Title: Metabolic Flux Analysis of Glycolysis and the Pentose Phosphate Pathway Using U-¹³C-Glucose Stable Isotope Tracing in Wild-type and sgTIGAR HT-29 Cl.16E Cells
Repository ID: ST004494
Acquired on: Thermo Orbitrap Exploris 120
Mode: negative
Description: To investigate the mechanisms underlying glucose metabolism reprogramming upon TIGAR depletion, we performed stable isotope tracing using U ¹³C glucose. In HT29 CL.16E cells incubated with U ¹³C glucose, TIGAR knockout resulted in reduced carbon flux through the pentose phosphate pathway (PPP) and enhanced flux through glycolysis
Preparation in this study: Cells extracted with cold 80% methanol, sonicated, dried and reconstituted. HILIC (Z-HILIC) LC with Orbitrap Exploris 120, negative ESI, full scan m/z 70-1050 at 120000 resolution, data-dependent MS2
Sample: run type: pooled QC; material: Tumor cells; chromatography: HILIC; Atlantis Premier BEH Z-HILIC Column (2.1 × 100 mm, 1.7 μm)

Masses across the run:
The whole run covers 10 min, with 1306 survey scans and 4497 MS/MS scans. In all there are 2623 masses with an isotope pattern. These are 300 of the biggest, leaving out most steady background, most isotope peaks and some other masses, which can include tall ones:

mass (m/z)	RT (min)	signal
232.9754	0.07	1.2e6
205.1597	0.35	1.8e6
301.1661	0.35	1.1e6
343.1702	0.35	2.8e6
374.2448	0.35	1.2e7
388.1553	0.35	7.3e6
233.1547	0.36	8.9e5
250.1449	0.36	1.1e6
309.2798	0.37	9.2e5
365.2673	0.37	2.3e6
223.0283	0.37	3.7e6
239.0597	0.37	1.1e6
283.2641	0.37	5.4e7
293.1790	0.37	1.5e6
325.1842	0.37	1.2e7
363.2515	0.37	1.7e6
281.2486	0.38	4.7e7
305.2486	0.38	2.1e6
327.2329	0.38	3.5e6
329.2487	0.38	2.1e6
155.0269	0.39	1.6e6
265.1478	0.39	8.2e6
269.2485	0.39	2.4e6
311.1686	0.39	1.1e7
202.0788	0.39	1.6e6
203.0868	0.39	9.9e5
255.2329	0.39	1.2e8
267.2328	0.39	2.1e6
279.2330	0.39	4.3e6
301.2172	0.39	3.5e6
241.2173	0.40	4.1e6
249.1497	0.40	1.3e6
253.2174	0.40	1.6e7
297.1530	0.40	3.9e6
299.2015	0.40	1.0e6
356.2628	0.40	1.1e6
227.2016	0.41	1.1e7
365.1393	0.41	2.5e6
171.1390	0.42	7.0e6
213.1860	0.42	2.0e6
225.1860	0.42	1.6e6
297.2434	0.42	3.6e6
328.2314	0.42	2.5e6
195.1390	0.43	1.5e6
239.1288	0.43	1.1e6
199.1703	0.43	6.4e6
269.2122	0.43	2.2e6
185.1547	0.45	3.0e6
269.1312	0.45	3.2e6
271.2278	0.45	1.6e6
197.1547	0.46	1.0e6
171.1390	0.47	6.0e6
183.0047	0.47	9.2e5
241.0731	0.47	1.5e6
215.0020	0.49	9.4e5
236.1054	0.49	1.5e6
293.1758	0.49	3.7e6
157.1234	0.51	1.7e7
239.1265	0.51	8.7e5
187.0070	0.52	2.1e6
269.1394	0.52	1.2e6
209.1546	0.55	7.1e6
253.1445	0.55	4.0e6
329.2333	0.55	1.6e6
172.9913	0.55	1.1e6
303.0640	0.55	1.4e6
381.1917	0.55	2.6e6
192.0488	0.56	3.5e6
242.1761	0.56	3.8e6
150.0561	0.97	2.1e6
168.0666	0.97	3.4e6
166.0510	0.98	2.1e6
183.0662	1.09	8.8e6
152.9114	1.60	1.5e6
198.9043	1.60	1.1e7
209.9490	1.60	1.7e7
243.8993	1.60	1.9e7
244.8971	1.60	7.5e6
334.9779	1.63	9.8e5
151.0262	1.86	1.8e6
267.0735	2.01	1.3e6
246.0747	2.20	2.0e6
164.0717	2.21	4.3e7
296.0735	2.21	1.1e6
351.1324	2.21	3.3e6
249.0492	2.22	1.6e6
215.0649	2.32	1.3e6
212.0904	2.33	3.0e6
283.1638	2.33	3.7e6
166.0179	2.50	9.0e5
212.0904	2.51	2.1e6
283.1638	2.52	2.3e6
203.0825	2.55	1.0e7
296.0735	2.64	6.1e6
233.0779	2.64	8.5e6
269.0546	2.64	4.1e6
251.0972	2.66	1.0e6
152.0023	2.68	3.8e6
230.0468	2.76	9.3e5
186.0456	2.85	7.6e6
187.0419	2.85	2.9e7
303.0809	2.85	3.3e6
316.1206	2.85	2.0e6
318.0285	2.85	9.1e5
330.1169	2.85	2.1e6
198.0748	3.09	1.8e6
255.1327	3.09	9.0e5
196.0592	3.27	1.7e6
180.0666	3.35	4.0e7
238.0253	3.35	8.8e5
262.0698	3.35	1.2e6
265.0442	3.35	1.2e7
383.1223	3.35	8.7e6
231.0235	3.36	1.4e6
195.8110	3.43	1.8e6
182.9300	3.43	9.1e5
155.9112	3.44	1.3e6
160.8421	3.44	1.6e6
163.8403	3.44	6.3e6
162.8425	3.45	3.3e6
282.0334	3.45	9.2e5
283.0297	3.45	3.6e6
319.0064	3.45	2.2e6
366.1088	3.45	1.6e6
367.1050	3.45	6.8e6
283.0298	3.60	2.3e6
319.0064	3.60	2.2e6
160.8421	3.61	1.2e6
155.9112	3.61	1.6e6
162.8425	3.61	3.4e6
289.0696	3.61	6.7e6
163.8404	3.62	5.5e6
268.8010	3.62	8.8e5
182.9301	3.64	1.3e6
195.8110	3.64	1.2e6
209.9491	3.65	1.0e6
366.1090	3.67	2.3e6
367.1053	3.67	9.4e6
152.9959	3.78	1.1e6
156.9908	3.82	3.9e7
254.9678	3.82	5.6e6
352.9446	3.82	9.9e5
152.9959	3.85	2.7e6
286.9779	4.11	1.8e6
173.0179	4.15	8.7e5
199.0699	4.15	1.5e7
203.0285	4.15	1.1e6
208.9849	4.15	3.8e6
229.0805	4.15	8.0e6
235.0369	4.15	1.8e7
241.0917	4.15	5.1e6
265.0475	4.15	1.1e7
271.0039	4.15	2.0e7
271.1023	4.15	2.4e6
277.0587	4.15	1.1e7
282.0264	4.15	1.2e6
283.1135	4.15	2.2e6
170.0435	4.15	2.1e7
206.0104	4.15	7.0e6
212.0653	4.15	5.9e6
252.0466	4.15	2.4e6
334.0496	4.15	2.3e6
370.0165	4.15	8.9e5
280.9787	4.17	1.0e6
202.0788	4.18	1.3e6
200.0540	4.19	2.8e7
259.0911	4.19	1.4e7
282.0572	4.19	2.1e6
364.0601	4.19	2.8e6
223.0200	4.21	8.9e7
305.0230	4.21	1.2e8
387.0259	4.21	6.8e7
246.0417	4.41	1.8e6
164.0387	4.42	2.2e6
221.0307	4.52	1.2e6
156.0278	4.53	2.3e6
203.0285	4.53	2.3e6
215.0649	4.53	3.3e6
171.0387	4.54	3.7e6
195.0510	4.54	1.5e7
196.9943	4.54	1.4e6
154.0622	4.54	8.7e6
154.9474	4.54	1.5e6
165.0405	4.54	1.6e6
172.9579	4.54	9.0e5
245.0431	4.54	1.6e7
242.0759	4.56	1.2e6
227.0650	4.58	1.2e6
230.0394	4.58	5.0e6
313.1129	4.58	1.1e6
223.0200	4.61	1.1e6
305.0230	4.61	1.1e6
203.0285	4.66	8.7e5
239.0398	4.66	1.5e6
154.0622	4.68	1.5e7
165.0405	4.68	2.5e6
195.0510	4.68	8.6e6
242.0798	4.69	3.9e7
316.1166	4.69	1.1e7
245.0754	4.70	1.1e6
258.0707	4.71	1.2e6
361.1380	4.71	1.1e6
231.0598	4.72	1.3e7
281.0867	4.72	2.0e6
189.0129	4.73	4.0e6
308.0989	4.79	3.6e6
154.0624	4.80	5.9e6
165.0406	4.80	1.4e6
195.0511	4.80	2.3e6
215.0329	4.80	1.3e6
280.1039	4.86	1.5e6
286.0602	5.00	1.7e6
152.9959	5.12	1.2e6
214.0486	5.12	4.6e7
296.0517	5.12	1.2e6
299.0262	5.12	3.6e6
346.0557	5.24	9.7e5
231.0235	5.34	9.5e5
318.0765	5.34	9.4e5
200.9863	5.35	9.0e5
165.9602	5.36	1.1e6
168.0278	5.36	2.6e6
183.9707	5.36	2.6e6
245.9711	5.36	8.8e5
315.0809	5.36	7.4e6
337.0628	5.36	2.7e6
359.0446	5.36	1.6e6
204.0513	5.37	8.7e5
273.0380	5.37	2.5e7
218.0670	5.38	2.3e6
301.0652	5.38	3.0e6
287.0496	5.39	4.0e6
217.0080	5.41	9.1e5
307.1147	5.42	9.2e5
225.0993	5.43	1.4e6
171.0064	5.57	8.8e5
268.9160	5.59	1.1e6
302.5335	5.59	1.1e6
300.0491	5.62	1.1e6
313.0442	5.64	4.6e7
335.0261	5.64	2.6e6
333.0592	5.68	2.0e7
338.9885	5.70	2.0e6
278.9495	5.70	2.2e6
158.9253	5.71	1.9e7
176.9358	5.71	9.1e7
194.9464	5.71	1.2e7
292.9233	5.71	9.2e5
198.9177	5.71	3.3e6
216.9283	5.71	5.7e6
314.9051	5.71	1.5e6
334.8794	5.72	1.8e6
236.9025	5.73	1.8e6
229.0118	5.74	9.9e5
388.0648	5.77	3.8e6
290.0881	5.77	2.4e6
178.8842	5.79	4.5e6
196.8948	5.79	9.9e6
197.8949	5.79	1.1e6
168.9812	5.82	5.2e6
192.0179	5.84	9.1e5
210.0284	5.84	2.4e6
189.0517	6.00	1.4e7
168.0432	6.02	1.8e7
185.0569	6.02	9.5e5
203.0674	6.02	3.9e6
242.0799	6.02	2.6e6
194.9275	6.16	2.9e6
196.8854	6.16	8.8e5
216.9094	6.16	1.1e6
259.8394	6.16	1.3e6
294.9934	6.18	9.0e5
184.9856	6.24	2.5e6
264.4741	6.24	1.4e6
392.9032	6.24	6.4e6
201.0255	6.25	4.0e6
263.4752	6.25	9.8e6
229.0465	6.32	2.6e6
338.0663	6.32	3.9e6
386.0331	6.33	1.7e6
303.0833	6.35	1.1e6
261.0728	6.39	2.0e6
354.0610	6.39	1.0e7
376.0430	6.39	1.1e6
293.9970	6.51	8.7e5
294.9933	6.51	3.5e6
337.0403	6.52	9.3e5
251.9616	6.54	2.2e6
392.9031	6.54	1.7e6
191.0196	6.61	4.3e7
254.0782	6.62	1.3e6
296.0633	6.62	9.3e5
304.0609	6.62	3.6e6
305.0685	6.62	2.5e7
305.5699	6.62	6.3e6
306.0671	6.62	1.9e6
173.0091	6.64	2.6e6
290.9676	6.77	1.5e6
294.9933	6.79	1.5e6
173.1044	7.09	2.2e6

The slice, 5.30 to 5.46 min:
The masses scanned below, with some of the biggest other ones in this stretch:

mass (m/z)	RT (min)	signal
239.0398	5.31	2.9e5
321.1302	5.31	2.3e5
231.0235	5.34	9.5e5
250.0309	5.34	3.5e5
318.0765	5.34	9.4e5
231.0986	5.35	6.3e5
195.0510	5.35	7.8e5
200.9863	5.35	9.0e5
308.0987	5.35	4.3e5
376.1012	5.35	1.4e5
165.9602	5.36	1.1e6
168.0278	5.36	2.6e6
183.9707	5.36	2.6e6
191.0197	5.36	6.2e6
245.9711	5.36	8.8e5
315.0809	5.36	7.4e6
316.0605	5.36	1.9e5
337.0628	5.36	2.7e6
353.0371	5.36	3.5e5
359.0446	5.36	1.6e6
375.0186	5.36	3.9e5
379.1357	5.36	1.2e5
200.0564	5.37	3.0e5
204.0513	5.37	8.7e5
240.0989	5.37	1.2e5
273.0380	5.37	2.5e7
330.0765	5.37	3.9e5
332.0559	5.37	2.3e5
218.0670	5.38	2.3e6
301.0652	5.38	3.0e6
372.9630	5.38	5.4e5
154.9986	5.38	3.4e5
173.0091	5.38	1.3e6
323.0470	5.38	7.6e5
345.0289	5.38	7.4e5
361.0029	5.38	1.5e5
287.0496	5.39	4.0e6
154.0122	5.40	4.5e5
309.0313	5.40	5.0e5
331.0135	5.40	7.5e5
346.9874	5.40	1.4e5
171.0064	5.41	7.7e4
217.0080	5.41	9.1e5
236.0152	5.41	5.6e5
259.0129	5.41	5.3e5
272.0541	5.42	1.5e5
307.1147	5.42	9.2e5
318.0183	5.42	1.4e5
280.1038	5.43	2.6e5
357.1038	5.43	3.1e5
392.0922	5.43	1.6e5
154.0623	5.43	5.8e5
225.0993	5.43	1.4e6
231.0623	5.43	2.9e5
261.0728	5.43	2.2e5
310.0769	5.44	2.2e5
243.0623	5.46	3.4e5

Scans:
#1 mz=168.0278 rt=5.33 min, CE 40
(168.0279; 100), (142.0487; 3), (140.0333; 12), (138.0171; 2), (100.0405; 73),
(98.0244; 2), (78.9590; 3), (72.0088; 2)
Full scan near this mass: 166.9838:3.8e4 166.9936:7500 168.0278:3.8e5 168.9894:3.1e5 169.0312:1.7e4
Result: Probably not a sample metabolite as such: salt cluster ion, C5H7NO4Na-.

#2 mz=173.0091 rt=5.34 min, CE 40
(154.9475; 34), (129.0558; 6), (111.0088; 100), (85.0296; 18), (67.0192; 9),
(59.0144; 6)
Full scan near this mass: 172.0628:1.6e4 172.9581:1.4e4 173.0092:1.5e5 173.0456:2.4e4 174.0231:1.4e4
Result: Likely formula C6H6O6 ([M-H]-, ion C6H5O6-). Likely class: Carboxylic acids and derivatives.
Annotated peaks: 111.0088 C5H3O3- loss of CH2O3 | 85.0296 C4H5O2- loss of C2O4 | 67.0192 C4H3O- loss of C2H2O5 | 59.0144 C2H3O2- loss of C4H2O4

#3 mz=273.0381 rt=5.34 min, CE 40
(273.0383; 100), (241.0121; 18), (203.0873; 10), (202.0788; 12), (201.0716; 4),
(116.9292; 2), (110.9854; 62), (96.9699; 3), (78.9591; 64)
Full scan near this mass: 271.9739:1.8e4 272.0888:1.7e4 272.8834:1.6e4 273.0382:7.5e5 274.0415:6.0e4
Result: Likely formula C7H15O9P ([M-H]-, ion C7H14O9P-).
Structure candidates for C7H15O9P [M-H]-, most likely first: COP(=O)(O)OC1C(O)C(O)C(O)C(O)C1O: 0.44 | COP(=O)(O)OC1OC(CO)C(O)C(O)C1O: 0.24 | COP(=O)(O)OCC1OC(O)C(O)C(O)C1O: 0.05 | COC1OC(COP(=O)(O)O)C(O)C(O)C1O: 0.05 | other: 0.22
Annotated peaks: 273.0383 C7H14O9P- precursor | 241.0121 C6H10O8P- loss of CH4O | 110.9854 CH4O4P- loss of C6H10O5 | 96.9699 H2O4P- loss of C7H12O5 | 78.9591 O3P- loss of C7H14O6

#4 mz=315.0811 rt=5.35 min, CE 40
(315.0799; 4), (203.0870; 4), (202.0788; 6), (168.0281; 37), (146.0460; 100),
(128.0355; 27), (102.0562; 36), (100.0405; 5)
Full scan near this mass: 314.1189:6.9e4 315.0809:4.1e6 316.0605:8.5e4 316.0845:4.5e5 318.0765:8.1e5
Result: By mass alone: 146.0460 C5H8NO4-, 128.0355 C5H6NO3-, 102.0562 C4H8NO2-. Formula: undetermined. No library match.

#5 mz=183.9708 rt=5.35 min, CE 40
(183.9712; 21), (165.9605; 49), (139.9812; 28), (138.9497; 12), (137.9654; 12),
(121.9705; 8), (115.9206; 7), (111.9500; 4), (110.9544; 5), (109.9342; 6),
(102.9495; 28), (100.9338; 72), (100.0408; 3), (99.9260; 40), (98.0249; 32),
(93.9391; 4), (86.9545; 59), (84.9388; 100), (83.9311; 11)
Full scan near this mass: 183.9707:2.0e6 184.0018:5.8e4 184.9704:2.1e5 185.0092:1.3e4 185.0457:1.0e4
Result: Likely inorganic or metal-containing ion.

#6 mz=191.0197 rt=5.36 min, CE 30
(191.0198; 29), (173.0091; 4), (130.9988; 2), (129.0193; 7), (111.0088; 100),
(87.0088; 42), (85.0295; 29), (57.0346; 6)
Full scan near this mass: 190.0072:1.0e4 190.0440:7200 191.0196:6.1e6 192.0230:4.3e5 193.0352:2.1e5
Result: Putatively Citric acid (C6H8O7, [M-H]-): O=C(O)CC(O)(CC(=O)O)C(=O)O. Belongs to Organic acids and derivatives > Carboxylic acids and derivatives.
Annotated peaks: 191.0198 C6H7O7- precursor | 173.0091 C6H5O6- loss of H2O | 130.9988 C4H3O5- loss of C2H4O2 | 129.0193 C5H5O4- loss of CH2O3 | 111.0088 C5H3O3- loss of CH4O4 | 87.0088 C3H3O3- loss of C3H4O4 | 85.0295 C4H5O2- loss of C2H2O5 | 57.0346 C3H5O- loss of C3H2O6

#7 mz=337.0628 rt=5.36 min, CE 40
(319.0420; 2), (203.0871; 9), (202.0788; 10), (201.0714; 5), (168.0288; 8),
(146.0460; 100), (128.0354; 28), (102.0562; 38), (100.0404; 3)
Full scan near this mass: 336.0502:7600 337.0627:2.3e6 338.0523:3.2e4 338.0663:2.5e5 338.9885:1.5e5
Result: By mass alone: 128.0354 C5H6NO3-, 102.0562 C4H8NO2-. Candidate ion formulas, none certain: C11H18N2O6PS- 0.11; C9H13N4O10- 0.09. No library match.

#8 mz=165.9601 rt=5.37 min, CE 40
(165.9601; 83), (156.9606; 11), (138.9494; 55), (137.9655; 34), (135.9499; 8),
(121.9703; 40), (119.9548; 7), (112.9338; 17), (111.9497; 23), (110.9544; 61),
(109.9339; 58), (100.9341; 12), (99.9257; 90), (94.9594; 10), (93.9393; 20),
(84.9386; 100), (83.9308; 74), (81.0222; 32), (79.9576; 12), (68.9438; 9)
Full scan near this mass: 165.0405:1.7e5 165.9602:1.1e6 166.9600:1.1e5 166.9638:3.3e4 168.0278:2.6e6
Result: Likely inorganic or metal-containing ion.

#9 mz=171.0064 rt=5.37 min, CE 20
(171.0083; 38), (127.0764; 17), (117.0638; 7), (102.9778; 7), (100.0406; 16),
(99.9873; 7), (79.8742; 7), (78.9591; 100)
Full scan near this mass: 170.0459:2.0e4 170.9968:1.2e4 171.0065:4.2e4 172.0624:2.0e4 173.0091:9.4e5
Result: Likely formula C3H9O6P ([M-H]-, ion C3H8O6P-).
Structure candidates for C3H9O6P [M-H]-, most likely first: Glycerol 3-phosphate, O=P(O)(O)OCC(O)CO: 0.35 | other: 0.65
Annotated peaks: 171.0083 C3H8O6P- precursor | 78.9591 O3P- loss of C3H8O3

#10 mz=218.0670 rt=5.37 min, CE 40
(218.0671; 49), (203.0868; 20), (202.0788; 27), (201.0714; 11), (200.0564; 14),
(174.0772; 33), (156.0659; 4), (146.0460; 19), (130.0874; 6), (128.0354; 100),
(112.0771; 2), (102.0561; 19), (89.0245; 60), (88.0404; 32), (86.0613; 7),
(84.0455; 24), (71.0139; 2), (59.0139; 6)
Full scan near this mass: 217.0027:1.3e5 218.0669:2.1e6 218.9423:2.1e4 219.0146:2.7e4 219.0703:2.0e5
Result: Tentatively N-lactoylglutamic acid, CC(O)C(=O)NC(CCC(=O)O)C(=O)O (C8H13NO6, [M-H]-). Likely class: Carboxylic acids and derivatives.
Structure candidates for C8H13NO6 [M-H]-, most likely first: N-lactoylglutamic acid, CC(O)C(=O)NC(CCC(=O)O)C(=O)O: 0.53 | 2-[(2-methoxyacetyl)amino]pentanedioic acid, COCC(=O)NC(CCC(=O)O)C(=O)O: 0.14 | other: 0.33
Annotated peaks: 218.0671 C8H12NO6- precursor | 200.0564 C8H10NO5- loss of H2O | 174.0772 C7H12NO4- loss of CO2 | 146.0460 C5H8NO4- loss of C3H4O2 | 130.0874 C6H12NO2- loss of C2O4 | 128.0354 C5H6NO3- loss of C3H6O3 | 102.0561 C4H8NO2- loss of C4H4O4 | 89.0245 C3H5O3- loss of C5H7NO3 | 88.0404 C3H6NO2- loss of C5H6O4 | 86.0613 C4H8NO- loss of C4H4O5 | 84.0455 C4H6NO- loss of C4H6O5 | 59.0139 C2H3O2- loss of C6H9NO4

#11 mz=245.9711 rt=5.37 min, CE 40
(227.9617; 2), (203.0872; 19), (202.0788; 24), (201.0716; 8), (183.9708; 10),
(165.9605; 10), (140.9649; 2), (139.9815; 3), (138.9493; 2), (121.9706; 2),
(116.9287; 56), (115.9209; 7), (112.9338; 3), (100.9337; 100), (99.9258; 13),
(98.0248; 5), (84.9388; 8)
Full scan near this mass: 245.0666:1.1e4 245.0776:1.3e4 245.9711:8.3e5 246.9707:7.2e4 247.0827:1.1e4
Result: Likely inorganic or metal-containing ion.

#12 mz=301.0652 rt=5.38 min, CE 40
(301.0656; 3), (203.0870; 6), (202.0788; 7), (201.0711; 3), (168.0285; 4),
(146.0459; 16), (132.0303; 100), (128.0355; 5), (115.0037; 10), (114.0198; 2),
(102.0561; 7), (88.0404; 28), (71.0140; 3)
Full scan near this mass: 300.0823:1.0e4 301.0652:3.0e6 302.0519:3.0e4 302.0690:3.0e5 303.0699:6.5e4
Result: By mass alone: 146.0459 C5H8NO4-, 115.0037 C4H3O4-, 102.0561 C4H8NO2-, 88.0404 C3H6NO2-. Formula: undetermined. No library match.

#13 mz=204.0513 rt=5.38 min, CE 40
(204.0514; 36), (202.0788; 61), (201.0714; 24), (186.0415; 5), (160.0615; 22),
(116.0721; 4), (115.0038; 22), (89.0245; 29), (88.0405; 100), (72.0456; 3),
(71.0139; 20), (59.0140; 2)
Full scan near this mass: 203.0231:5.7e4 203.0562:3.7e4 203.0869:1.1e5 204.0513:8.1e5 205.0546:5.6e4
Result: Likely formula C7H11NO6 ([M-H]-, ion C7H10NO6-). Likely class: Carboxylic acids and derivatives.
Structure candidates for C7H11NO6 [M-H]-, most likely first: 2-[[(2S)-2-hydroxypropanoyl]amino]butanedioic acid, CC(O)C(=O)NC(CC(=O)O)C(=O)O (in silico): 0.10 | 2-[(2-methoxyacetyl)amino]butanedioic acid, COCC(=O)NC(CC(=O)O)C(=O)O: 0.03 | 3-amino-4-(1-carboxyethoxy)-4-oxobutanoic acid, CC(OC(=O)C(N)CC(=O)O)C(=O)O: 0.03 | CC(N)C(=O)OC(CC(=O)O)C(=O)O (in silico): 0.03 | other: 0.81
Annotated peaks: 204.0514 C7H10NO6- precursor | 186.0415 C7H8NO5- loss of H2O | 160.0615 C6H10NO4- loss of CO2 | 115.0038 C4H3O4- loss of C3H7NO2 | 89.0245 C3H5O3- loss of C4H5NO3 | 88.0405 C3H6NO2- loss of C4H4O4 | 71.0139 C3H3O2- loss of C4H7NO4

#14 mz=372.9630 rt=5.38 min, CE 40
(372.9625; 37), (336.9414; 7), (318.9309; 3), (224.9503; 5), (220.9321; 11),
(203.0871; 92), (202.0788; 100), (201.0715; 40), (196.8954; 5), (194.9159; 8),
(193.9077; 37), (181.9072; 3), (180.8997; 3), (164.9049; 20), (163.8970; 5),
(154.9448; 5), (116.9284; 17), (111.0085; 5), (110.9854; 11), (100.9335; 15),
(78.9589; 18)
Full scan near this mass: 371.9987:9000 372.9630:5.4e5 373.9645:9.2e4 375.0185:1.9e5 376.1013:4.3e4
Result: Likely inorganic or metal-containing ion.

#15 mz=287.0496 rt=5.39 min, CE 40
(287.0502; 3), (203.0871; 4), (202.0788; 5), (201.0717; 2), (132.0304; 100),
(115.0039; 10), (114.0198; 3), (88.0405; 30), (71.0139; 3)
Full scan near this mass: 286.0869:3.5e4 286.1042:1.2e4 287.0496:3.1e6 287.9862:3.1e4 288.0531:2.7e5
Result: By mass alone: 115.0039 C4H3O4-, 88.0405 C3H6NO2-. Formula: undetermined. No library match.

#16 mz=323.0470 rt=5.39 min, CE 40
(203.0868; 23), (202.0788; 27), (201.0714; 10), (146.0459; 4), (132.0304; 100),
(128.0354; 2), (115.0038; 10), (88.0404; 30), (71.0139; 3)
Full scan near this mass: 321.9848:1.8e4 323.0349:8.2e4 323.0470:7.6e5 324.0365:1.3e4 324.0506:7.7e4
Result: By mass alone: 115.0038 C4H3O4-, 88.0404 C3H6NO2-. Formula: undetermined. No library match.

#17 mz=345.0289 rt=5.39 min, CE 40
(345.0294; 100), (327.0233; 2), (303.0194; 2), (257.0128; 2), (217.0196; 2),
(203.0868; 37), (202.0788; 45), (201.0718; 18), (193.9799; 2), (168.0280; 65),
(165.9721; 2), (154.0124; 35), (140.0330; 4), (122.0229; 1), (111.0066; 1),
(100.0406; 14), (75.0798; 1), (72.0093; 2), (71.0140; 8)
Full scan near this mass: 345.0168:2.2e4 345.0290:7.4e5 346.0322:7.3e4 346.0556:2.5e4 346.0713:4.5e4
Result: By mass alone: 100.0406 C4H6NO2-, 71.0140 C3H3O2-. Formula: undetermined. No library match.

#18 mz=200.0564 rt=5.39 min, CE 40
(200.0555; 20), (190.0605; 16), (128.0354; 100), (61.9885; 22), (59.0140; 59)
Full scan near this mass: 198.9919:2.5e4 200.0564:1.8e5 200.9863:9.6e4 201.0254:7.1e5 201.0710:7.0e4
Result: Appears at about the same time as scan 10, and together they fit one molecule, C8H13NO6, as [M-H]- there and [M-H-H2O]- here. The ion is then C8H10NO5-.
Annotated peaks: 200.0555 C8H10NO5- precursor | 128.0354 C5H6NO3- loss of C3H4O2 | 59.0140 C2H3O2- loss of C6H7NO3

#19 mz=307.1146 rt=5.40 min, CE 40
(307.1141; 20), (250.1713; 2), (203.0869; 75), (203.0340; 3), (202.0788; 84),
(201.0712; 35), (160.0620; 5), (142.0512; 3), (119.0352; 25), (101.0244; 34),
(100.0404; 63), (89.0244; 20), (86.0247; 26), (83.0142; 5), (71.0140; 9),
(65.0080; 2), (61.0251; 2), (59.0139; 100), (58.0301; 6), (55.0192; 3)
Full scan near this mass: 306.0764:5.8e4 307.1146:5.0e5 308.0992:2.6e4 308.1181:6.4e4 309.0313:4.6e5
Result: Ion formula probably C11H19N2O8-.
Annotated peaks: 307.1141 C11H19N2O8- precursor | 160.0620 C6H10NO4- loss of C5H9NO4 | 119.0352 C4H7O4- loss of C7H12N2O4 | 101.0244 C4H5O3- | 100.0404 C4H6NO2- | 89.0244 C3H5O3- | 86.0247 C3H4NO2- | 83.0142 C4H3O2- | 71.0140 C3H3O2- | 59.0139 C2H3O2- | 58.0301 C2H4NO-

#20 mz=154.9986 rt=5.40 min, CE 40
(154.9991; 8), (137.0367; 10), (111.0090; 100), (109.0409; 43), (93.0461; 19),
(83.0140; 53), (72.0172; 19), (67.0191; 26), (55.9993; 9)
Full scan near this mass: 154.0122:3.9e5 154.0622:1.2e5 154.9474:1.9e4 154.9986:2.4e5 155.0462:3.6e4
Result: Likely formula C6H4O5 ([M-H]-, ion C6H3O5-).
Structure candidates for C6H4O5 [M-H]-, most likely first: 2,5-Furandicarboxylic acid, O=C(O)c1ccc(C(=O)O)o1: 0.17 | 2-hydroxy-6-oxopyran-4-carboxylic acid, O=C(O)c1cc(O)oc(=O)c1: 0.17 | 2,6-dioxo-3H-pyran-3-carboxylic acid, O=C1C=CC(C(=O)O)C(=O)O1: 0.07 | 2-(2,5-dioxofuran-3-yl)acetic acid, O=C(O)CC1=CC(=O)OC1=O: 0.07 | other: 0.52
Annotated peaks: 154.9991 C6H3O5- precursor | 111.0090 C5H3O3- loss of CO2 | 83.0140 C4H3O2- loss of C2O3 | 67.0191 C4H3O- loss of C2O4

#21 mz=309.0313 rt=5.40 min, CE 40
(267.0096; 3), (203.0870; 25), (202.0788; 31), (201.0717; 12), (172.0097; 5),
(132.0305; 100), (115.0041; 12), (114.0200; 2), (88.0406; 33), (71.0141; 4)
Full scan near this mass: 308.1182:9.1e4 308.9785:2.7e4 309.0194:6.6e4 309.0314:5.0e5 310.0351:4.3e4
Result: By mass alone: 88.0406 C3H6NO2-. Candidate ion formulas, none certain: C9H14N2O6PS- 0.14. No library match.

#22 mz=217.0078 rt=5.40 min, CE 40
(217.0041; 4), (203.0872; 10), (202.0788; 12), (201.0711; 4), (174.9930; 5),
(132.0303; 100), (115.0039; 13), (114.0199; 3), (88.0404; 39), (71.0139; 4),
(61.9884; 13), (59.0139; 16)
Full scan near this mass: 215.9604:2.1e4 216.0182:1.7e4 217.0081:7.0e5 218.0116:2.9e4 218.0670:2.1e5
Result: Formula: undetermined. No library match.

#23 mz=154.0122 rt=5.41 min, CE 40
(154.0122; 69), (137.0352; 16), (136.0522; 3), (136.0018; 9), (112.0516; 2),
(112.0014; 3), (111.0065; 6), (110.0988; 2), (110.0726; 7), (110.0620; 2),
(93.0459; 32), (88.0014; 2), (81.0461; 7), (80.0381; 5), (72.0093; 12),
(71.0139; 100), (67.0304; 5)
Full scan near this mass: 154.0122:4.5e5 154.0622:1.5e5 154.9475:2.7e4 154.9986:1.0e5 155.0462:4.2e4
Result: Likely formula C4H7NO4 ([M+Na-2H]-, ion C4H5NNaO4-). Likely class: Carboxylic acids and derivatives. This ion alone may not settle the call.
Annotated peaks: 154.0122 C4H5NNaO4- precursor | 136.0018 C4H3NNaO3- loss of H2O | 111.0065 C3H4NaO3- loss of HNCO | 72.0093 C2H2NO2- loss of C2H3NaO2 | 71.0139 C3H3O2- loss of CH2NNaO2

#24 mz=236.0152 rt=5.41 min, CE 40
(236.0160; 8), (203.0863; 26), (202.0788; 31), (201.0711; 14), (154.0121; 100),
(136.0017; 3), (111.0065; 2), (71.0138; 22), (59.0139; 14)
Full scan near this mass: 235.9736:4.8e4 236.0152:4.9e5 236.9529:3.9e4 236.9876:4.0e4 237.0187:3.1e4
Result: Probably not a sample metabolite as such: salt cluster ion, C6H6NO4F3Na-.

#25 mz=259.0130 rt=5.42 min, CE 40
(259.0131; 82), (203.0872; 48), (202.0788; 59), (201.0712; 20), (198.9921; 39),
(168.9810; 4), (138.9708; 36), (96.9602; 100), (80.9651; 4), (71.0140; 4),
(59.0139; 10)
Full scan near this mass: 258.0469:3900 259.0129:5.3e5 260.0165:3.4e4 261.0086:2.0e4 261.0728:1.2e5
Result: Ion formula C6H11O9S-; adduct and structure open.
Annotated peaks: 259.0131 C6H11O9S- precursor | 198.9921 C4H7O7S- loss of C2H4O2 | 168.9810 C3H5O6S- loss of C3H6O3 | 138.9708 C2H3O5S- loss of C4H8O4 | 96.9602 HO4S- loss of C6H10O5 | 59.0139 C2H3O2- loss of C4H8O7S

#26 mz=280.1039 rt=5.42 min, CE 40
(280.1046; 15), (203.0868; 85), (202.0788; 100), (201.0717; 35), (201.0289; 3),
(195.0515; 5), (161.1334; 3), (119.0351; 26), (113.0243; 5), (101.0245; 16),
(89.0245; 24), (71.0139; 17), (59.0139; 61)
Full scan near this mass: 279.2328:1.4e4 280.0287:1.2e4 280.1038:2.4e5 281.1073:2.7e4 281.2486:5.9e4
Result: By mass alone: 119.0351 C4H7O4-, 101.0245 C4H5O3-, 89.0245 C3H5O3-, 71.0139 C3H3O2-, 59.0139 C2H3O2-. Possible markers: 89.0245 (lactate). Formula: undetermined. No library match.

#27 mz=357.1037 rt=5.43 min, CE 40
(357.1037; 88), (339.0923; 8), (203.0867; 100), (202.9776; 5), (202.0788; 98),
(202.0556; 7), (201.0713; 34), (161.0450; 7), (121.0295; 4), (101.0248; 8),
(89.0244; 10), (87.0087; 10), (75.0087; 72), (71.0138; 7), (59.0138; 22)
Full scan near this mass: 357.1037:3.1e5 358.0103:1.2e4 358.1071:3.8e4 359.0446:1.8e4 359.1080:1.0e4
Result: Ion formula probably C12H21O12-. Some main peaks are unassigned, so the spectrum may be mixed.

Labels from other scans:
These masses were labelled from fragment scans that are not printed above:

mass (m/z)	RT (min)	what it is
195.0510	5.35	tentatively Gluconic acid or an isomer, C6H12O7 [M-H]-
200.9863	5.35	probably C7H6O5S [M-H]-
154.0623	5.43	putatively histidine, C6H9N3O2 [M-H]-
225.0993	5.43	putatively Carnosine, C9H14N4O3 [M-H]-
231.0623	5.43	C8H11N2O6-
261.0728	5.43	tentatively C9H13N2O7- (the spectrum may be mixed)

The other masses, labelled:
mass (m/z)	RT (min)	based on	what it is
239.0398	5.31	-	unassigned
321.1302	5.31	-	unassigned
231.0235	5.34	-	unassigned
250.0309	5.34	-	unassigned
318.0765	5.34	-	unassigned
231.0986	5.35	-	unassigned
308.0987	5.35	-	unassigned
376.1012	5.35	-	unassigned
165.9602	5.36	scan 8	probably an inorganic or metal-containing ion
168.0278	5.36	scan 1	probably a salt cluster ion
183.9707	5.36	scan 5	probably an inorganic or metal-containing ion
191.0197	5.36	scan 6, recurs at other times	putatively Citric acid, C6H8O7 [M-H]- (perhaps background, or a peak's tail)
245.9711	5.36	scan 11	probably an inorganic or metal-containing ion
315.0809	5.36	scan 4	unassigned
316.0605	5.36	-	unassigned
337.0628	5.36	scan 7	unassigned
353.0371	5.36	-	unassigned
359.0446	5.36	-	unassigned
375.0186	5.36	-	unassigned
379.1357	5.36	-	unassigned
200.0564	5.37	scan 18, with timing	probably [M-H-H2O]- of the molecule that gives 218.0670 (tentatively N-lactoylglutamic acid)
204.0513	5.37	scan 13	probably C7H11NO6 [M-H]-
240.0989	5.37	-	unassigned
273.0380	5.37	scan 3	probably C7H15O9P [M-H]-
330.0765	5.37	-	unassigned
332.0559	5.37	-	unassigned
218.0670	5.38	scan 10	tentatively N-lactoylglutamic acid, C8H13NO6 [M-H]-
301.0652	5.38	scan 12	unassigned
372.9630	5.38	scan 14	probably an inorganic or metal-containing ion
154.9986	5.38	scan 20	probably C6H4O5 [M-H]-
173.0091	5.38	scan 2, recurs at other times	probably C6H6O6 [M-H]- (perhaps background, or a peak's tail)
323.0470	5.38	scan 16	unassigned
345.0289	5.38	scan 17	unassigned
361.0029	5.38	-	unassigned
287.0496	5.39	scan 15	unassigned
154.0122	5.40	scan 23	probably C4H7NO4 [M+Na-2H]-
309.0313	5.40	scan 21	unassigned
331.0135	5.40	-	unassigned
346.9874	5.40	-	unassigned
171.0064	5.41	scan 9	probably C3H9O6P [M-H]-
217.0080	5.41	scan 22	unassigned
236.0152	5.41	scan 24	probably a salt cluster ion
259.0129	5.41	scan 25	C6H11O9S-
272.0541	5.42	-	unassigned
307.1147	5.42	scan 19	tentatively C11H19N2O8-
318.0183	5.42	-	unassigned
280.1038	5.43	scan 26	unassigned
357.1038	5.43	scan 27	tentatively C12H21O12- (the spectrum may be mixed)
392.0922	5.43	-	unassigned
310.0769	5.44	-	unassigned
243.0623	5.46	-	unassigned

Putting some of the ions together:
- At 5.38 min, 2 masses probably come from one molecule, tentatively N-lactoylglutamic acid (C8H13NO6): 218.0670 [M-H]- and 200.0564 [M-H-H2O]-.